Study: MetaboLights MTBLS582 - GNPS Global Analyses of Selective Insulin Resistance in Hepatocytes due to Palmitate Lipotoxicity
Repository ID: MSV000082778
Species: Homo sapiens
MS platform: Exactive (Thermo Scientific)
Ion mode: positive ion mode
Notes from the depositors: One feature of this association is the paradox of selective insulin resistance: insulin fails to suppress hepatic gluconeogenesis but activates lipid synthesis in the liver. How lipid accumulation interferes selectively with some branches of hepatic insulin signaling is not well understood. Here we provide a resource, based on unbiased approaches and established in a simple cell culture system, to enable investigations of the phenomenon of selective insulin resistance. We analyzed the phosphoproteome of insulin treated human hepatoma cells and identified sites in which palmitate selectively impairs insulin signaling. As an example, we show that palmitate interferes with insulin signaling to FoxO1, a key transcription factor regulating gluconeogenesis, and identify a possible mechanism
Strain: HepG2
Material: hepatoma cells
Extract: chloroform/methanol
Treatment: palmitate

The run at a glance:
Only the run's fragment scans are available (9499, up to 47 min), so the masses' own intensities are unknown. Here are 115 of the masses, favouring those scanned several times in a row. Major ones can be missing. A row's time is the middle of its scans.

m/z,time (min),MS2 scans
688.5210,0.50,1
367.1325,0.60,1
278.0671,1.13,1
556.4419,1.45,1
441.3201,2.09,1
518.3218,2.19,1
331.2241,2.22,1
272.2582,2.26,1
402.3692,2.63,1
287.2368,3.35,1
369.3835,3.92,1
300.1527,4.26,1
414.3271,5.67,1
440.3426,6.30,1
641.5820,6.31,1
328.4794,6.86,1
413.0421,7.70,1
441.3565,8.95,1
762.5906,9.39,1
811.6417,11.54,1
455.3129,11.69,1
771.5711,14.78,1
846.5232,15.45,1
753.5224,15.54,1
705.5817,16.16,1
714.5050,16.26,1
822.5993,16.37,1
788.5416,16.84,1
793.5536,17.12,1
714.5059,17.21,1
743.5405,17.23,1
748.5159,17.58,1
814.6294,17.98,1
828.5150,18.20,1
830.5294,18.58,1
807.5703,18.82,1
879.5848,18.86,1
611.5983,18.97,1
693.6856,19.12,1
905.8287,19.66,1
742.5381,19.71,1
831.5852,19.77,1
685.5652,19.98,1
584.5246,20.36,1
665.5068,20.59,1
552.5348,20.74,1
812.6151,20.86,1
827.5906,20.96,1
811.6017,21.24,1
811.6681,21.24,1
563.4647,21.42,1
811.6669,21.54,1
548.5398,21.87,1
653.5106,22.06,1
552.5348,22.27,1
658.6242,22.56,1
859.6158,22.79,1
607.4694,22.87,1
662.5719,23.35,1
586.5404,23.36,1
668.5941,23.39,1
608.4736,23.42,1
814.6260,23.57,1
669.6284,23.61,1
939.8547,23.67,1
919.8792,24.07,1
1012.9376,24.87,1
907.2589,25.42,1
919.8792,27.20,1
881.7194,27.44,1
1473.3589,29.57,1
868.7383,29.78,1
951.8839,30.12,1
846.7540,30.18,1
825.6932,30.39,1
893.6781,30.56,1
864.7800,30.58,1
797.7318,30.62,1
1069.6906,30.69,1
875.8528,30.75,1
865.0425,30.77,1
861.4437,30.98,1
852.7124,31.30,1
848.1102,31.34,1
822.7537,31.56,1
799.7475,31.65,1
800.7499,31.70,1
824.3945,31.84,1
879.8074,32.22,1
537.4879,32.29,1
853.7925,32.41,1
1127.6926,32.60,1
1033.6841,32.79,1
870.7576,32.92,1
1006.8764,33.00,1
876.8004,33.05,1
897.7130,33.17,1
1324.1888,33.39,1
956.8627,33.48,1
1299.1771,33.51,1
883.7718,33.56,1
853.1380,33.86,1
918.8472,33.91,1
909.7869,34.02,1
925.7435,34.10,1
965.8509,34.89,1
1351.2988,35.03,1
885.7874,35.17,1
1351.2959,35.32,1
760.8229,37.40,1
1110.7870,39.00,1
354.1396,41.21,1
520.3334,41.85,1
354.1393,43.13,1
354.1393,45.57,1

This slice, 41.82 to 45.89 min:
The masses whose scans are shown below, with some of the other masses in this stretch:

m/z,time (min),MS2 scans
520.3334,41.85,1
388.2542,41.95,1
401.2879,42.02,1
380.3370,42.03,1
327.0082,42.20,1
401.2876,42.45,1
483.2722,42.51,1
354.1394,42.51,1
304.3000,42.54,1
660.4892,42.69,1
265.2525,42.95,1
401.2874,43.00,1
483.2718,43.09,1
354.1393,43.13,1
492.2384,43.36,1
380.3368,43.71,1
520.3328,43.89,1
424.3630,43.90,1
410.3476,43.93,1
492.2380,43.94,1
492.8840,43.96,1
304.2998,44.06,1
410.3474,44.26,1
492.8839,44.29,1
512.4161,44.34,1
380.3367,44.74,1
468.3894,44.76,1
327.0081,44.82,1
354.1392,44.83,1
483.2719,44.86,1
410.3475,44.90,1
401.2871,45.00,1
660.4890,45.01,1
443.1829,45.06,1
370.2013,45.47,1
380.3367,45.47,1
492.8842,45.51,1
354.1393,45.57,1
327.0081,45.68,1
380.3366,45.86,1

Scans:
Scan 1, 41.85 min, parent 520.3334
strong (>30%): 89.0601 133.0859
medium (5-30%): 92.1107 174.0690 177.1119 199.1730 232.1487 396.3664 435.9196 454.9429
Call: Low-mass fragments fit 133.0859 C6H13O3+, 89.0601 C4H9O2+. Commonly read as 133.0859 (polyethylene glycol unit), 89.0601 (polyethylene glycol unit), though other structures fit. No confident formula. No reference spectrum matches.

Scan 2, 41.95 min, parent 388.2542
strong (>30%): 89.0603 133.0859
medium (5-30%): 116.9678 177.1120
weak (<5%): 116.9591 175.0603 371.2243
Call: Best structure, with high confidence: Octaethylene glycol, OCCOCCOCCOCCOCCOCCOCCOCCO (C16H34O9, [M+NH4]+). Estimated probability 0.91. Class: Organooxygen compounds.
Peaks: 89.0603 = C4H9O2+; 133.0859 = C6H13O3+; 177.1120 = C8H17O4+
Ranked candidates for C16H34O9 [M+NH4]+: Octaethylene glycol, OCCOCCOCCOCCOCCOCCOCCOCCO, p=0.91; other, p=0.09

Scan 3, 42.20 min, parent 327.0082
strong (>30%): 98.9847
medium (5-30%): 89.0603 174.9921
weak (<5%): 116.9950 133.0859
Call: Ion formula C9H19Cl3O4P+; adduct and structure open.

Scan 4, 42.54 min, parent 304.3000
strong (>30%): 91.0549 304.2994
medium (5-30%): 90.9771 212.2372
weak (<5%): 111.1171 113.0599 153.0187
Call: [M]+ of C21H38N: Benzododecinium, CCCCCCCCCCCC[N+](C)(C)Cc1ccccc1, or an isomer much like it. Estimated probability 0.96. Class: Benzene and substituted derivatives.
Peaks: 91.0549 = C7H7+; 111.1171 = C8H15+ loss of C13H23N; 212.2372 = C14H30N+ loss of C7H8; 304.2994 = C21H38N+ precursor

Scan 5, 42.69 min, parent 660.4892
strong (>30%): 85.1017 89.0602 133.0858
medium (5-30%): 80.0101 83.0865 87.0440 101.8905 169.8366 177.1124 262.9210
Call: [M+NH4]+ of C32H66O12; a weak lead is CCCCCCCCCCOCCOCCOCCOCCOCCOCCOCCOCCOCCOCCOCCO or something close to it. Estimated probability 0.52. Class: Organooxygen compounds.
Peaks: 83.0865 = C6H11+; 85.1017 = C6H13+; 87.0440 = C4H7O2+; 89.0602 = C4H9O2+; 133.0858 = C6H13O3+; 177.1124 = C8H17O4+
Ranked candidates for C32H66O12 [M+NH4]+: CCCCCCCCCCOCCOCCOCCOCCOCCOCCOCCOCCOCCOCCOCCO, p=0.35; other, p=0.65

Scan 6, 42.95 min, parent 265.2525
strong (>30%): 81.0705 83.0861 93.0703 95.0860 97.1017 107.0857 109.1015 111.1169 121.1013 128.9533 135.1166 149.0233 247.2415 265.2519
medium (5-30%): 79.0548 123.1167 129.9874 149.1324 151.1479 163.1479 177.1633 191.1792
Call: Formula candidates: C18H33O+, score 0.92. Assuming C18H33O+: assigned product ions: 191.1792 C14H23+, 163.1479 C12H19+, 151.1479 C11H19+, 149.1324 C11H17+, 135.1166 C10H15+, 123.1167 C9H15+, 121.1013 C9H13+, 111.1169 C8H15+, 109.1015 C8H13+, 107.0857 C8H11+, 97.1017 C7H13+, 95.0860 C7H11+, 93.0703 C7H9+, 83.0861 C6H11+, 81.0705 C6H9+, 79.0548 C6H7+. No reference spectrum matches.

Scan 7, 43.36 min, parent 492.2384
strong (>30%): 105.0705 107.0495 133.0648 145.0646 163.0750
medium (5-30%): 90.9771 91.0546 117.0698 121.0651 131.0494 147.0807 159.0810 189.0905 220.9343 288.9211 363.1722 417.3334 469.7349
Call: Ion C29H34NO6+, likely [M+NH4]+ of C29H30O6; structure open. Estimated probability 0.98. Class: Benzene and substituted derivatives.
Peaks: 91.0546 = C7H7+; 105.0705 = C8H9+; 107.0495 = C7H7O+; 117.0698 = C9H9+; 121.0651 = C8H9O+; 131.0494 = C9H7O+; 133.0648 = C9H9O+; 145.0646 = C10H9O+; 147.0807 = C10H11O+; 159.0810 = C11H11O+; 163.0750 = C10H11O2+
Ranked candidates for C29H30O6 [M+NH4]+: c1ccc(OCC2CO2)c(Cc2cccc(Cc3ccccc3OCC3CO3)c2OCC2CO2)c1, p=0.09; CC(c1ccc(OCC2CO2)cc1)(c1ccc(OCC2CO2)cc1)c1ccc(OCC2CO2)cc1, p=0.06; c1cc(OCC2CO2)ccc1Cc1ccc(Cc2ccc(OCC3CO3)cc2)c(OCC2CO2)c1, p=0.04; other, p=0.81

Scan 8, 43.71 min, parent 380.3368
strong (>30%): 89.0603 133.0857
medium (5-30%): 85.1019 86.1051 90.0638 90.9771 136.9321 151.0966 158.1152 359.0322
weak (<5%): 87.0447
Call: Likely 3,6,9,12-Tetraoxatetracosan-1-ol, CCCCCCCCCCCCOCCOCCOCCOCCO or a close isomer (C20H42O5, [M+NH4]+). Estimated probability 0.82. Class: Organooxygen compounds.
Peaks: 85.1019 = C6H13+; 87.0447 = C4H7O2+; 151.0966 = C6H15O4+
Ranked candidates for C20H42O5 [M+NH4]+: 3,6,9,12-Tetraoxatetracosan-1-ol, CCCCCCCCCCCCOCCOCCOCCOCCO, p=0.13; other, p=0.87

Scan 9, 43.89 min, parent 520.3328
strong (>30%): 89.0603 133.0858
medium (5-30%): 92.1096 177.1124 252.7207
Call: Likely undecaethylene glycol, OCCOCCOCCOCCOCCOCCOCCOCCOCCOCCOCCO (C22H46O12, [M+NH4]+). Estimated probability 0.88. Class: Organooxygen compounds.
Peaks: 89.0603 = C4H9O2+; 133.0858 = C6H13O3+; 177.1124 = C8H17O4+
Ranked candidates for C22H46O12 [M+NH4]+: undecaethylene glycol, OCCOCCOCCOCCOCCOCCOCCOCCOCCOCCOCCO, p=0.88; other, p=0.12

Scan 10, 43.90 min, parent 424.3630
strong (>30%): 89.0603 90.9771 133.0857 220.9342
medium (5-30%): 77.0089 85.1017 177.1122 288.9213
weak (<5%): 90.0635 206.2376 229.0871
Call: Tentative composition C22H50NO6+. Much of the strong signal is not assigned to this ion.

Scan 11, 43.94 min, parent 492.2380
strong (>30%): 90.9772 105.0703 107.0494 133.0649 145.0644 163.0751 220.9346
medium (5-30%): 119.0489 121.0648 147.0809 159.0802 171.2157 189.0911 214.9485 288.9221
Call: Low-mass fragments fit 133.0649 C9H9O+, 121.0648 C8H9O+, 107.0494 C7H7O+, 105.0703 C8H9+. No confident formula. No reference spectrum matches.

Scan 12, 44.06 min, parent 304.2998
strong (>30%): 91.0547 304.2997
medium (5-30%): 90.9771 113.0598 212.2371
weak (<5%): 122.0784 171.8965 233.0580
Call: [M]+ of C21H38N: Benzododecinium, CCCCCCCCCCCC[N+](C)(C)Cc1ccccc1, or an isomer much like it. Estimated probability 0.95. Class: Benzene and substituted derivatives.
Peaks: 91.0547 = C7H7+; 212.2371 = C14H30N+ loss of C7H8; 304.2997 = C21H38N+ precursor
Ranked candidates for C21H38N [M]+: Benzododecinium, CCCCCCCCCCCC[N+](C)(C)Cc1ccccc1, p=0.48; other, p=0.52

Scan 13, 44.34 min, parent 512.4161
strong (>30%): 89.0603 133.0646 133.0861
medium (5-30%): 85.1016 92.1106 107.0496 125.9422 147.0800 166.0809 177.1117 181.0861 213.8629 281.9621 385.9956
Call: Tentative composition C26H58NO8+. The call may need more than this one scan. Estimated probability 0.68.
Peaks: 85.1016 = C6H13+; 89.0603 = C4H9O2+; 107.0496 = C7H7O+; 133.0646 = C9H9O+; 133.0861 = C6H13O3+; 147.0800 = C10H11O+; 181.0861 = C10H13O3+
Ranked candidates for C26H54O8 [M+NH4]+: Dodecylheptaglycol, CCCCCCCCCCCCOCCOCCOCCOCCOCCOCCOCCO, p=0.45; other, p=0.55

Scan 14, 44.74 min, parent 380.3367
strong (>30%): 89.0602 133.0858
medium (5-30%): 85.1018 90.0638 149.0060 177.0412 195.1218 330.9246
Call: Likely 3,6,9,12-Tetraoxatetracosan-1-ol, CCCCCCCCCCCCOCCOCCOCCOCCO or a close isomer (C20H42O5, [M+NH4]+). Estimated probability 0.85. Class: Organooxygen compounds.
Peaks: 85.1018 = C6H13+
Ranked candidates for C20H42O5 [M+NH4]+: 3,6,9,12-Tetraoxatetracosan-1-ol, CCCCCCCCCCCCOCCOCCOCCOCCO, p=0.13; other, p=0.87

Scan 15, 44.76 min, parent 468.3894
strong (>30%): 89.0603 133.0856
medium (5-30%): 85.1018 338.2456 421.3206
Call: Tentative composition C24H54NO7+. Estimated probability 0.84.
Peaks: 85.1018 = C6H13+
Ranked candidates for C24H50O7 [M+NH4]+: Hexaethylene glycol monododecyl ether, CCCCCCCCCCCCOCCOCCOCCOCCOCCOCCO, p=0.30; other, p=0.70

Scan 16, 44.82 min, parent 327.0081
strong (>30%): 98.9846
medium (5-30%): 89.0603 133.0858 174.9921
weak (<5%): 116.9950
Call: Ion formula C9H19Cl3O4P+; adduct and structure open. Estimated probability 0.98. Class: Organic phosphoric acids and derivatives.
Ranked candidates for C9H18Cl3O4P [M+H]+: Tris(1-chloro-2-propyl)phosphate, CC(CCl)OP(=O)(OC(C)CCl)OC(C)CCl, p=0.28; bis(1-chloropropan-2-yl) 2-chloropropyl phosphate, CC(Cl)COP(=O)(OC(C)CCl)OC(C)CCl, p=0.05; Tris(2-chloropropyl) phosphate, CC(Cl)COP(=O)(OCC(C)Cl)OCC(C)Cl, p=0.04; other, p=0.63

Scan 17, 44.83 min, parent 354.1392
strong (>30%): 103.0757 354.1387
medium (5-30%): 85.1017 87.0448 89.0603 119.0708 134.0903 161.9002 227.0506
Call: Level 4: C13H24NO10+.
Peaks: 85.1017 = C6H13+; 87.0448 = C4H7O2+; 89.0603 = C4H9O2+; 103.0757 = C5H11O2+; 119.0708 = C5H11O3+; 354.1387 = C13H24NO10+ precursor

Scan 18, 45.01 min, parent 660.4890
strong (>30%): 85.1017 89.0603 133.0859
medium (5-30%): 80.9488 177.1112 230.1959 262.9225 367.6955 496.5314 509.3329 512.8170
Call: Ion C32H70NO12+, likely [M+NH4]+ of C32H66O12; structure open. Estimated probability 0.92. Class: Organooxygen compounds.
Peaks: 85.1017 = C6H13+; 89.0603 = C4H9O2+; 133.0859 = C6H13O3+
Ranked candidates for C32H66O12 [M+NH4]+: CCCCCCCCCCOCCOCCOCCOCCOCCOCCOCCOCCOCCOCCOCCO, p=0.47; other, p=0.53

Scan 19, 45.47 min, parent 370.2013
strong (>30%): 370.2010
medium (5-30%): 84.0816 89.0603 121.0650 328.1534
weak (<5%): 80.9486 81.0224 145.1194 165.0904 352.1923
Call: Neutral losses: H2O to 352.1923. Formula candidates: C22H28NO4+, score 0.95. If right, neutral C22H27NO4, [M+H]+. Assuming C22H28NO4+: peaks explained: 352.1923 C22H26NO3+, 121.0650 C8H9O+, 84.0816 C5H10N+. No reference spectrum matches.

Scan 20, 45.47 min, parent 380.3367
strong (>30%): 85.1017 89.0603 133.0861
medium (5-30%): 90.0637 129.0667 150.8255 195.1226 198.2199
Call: Likely 3,6,9,12-Tetraoxatetracosan-1-ol, CCCCCCCCCCCCOCCOCCOCCOCCO or a close isomer (C20H42O5, [M+NH4]+). Estimated probability 0.84. Class: Organooxygen compounds.
Peaks: 85.1017 = C6H13+; 195.1226 = C8H19O5+ loss of C12H27N
Ranked candidates for C20H42O5 [M+NH4]+: 3,6,9,12-Tetraoxatetracosan-1-ol, CCCCCCCCCCCCOCCOCCOCCOCCO, p=0.13; other, p=0.87

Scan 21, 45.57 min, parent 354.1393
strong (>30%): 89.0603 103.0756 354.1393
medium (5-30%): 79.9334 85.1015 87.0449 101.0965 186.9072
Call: Formula only (level 4): ion C13H24NO10+; adduct uncertain.
Peaks: 85.1015 = C6H13+; 87.0449 = C4H7O2+; 89.0603 = C4H9O2+; 101.0965 = C6H13O+; 103.0756 = C5H11O2+; 354.1393 = C13H24NO10+ precursor

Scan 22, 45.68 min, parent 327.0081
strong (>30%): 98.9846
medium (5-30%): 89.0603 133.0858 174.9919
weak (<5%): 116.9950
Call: Ion formula C9H19Cl3O4P+; adduct and structure open. Estimated probability 0.98. Class: Organic phosphoric acids and derivatives.
Peaks: 174.9919 = C3H9ClO4P+ loss of C6H10Cl2
Ranked candidates for C9H18Cl3O4P [M+H]+: Tris(1-chloro-2-propyl)phosphate, CC(CCl)OP(=O)(OC(C)CCl)OC(C)CCl, p=0.28; bis(1-chloropropan-2-yl) 2-chloropropyl phosphate, CC(Cl)COP(=O)(OC(C)CCl)OC(C)CCl, p=0.05; Tris(2-chloropropyl) phosphate, CC(Cl)COP(=O)(OCC(C)Cl)OCC(C)Cl, p=0.04; other, p=0.63

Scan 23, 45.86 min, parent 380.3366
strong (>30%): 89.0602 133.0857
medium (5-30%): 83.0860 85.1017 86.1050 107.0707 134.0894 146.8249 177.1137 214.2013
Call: Likely 3,6,9,12-Tetraoxatetracosan-1-ol, CCCCCCCCCCCCOCCOCCOCCOCCO or a close isomer (C20H42O5, [M+NH4]+). Estimated probability 0.84. Class: Organooxygen compounds.
Peaks: 83.0860 = C6H11+; 85.1017 = C6H13+; 107.0707 = C4H11O3+
Ranked candidates for C20H42O5 [M+NH4]+: 3,6,9,12-Tetraoxatetracosan-1-ol, CCCCCCCCCCCCOCCOCCOCCOCCO, p=0.13; other, p=0.87

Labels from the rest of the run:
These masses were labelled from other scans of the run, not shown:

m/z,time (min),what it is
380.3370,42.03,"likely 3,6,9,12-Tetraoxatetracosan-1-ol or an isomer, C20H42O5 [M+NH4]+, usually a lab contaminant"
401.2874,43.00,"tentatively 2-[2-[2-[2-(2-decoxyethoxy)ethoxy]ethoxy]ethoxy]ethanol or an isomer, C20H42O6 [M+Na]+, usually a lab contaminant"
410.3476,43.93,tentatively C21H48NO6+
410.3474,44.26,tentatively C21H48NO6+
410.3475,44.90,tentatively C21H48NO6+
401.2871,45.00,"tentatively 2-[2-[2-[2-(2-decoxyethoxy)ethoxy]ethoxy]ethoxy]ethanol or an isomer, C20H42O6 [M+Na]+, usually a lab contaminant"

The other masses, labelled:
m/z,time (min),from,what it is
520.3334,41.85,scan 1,unlabelled
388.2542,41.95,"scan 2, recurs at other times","Octaethylene glycol, C16H34O9 [M+NH4]+, usually a lab contaminant (perhaps background, or a peak's tail)"
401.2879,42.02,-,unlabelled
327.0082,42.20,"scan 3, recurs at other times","probably C9H19Cl3O4P+ (perhaps background, or a peak's tail)"
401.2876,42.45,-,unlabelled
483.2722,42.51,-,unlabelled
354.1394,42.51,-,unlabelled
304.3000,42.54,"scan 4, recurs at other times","Benzododecinium or an isomer, C21H38N [M]+, usually a lab contaminant (perhaps background, or a peak's tail)"
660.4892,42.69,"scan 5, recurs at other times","tentatively CCCCCCCCCCOCCOCCOCCOCCOCCOCCOCCOCCOCCOCCOCCO or an isomer, C32H66O12 [M+NH4]+, usually a lab contaminant (perhaps background, or a peak's tail)"
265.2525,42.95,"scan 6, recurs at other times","unlabelled (perhaps background, or a peak's tail)"
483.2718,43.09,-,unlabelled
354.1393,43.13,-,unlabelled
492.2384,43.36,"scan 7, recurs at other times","probably C29H30O6 [M+NH4]+ (perhaps background, or a peak's tail)"
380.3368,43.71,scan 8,"likely 3,6,9,12-Tetraoxatetracosan-1-ol or an isomer, C20H42O5 [M+NH4]+, usually a lab contaminant"
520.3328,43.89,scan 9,"likely undecaethylene glycol, C22H46O12 [M+NH4]+, usually a lab contaminant"
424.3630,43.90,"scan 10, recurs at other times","tentatively C22H50NO6+ (the spectrum may be mixed) (perhaps background, or a peak's tail)"
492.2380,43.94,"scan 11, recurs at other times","unlabelled (perhaps background, or a peak's tail)"
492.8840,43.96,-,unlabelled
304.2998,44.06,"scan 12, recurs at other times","Benzododecinium or an isomer, C21H38N [M]+, usually a lab contaminant (perhaps background, or a peak's tail)"
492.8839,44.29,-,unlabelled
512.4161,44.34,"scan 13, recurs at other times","tentatively C26H58NO8+ (perhaps background, or a peak's tail)"
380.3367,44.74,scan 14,"likely 3,6,9,12-Tetraoxatetracosan-1-ol or an isomer, C20H42O5 [M+NH4]+, usually a lab contaminant"
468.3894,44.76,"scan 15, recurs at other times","tentatively C24H54NO7+ (perhaps background, or a peak's tail)"
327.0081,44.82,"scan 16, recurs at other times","C9H19Cl3O4P+ (perhaps background, or a peak's tail)"
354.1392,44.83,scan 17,C13H24NO10+
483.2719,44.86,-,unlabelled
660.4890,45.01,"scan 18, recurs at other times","probably C32H66O12 [M+NH4]+ (perhaps background, or a peak's tail)"
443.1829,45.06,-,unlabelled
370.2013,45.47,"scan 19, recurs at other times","unlabelled (perhaps background, or a peak's tail)"
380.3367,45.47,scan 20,"likely 3,6,9,12-Tetraoxatetracosan-1-ol or an isomer, C20H42O5 [M+NH4]+, usually a lab contaminant"
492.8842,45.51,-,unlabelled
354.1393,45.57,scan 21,C13H24NO10+
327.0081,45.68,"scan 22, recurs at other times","C9H19Cl3O4P+ (perhaps background, or a peak's tail)"
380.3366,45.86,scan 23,"likely 3,6,9,12-Tetraoxatetracosan-1-ol or an isomer, C20H42O5 [M+NH4]+, usually a lab contaminant"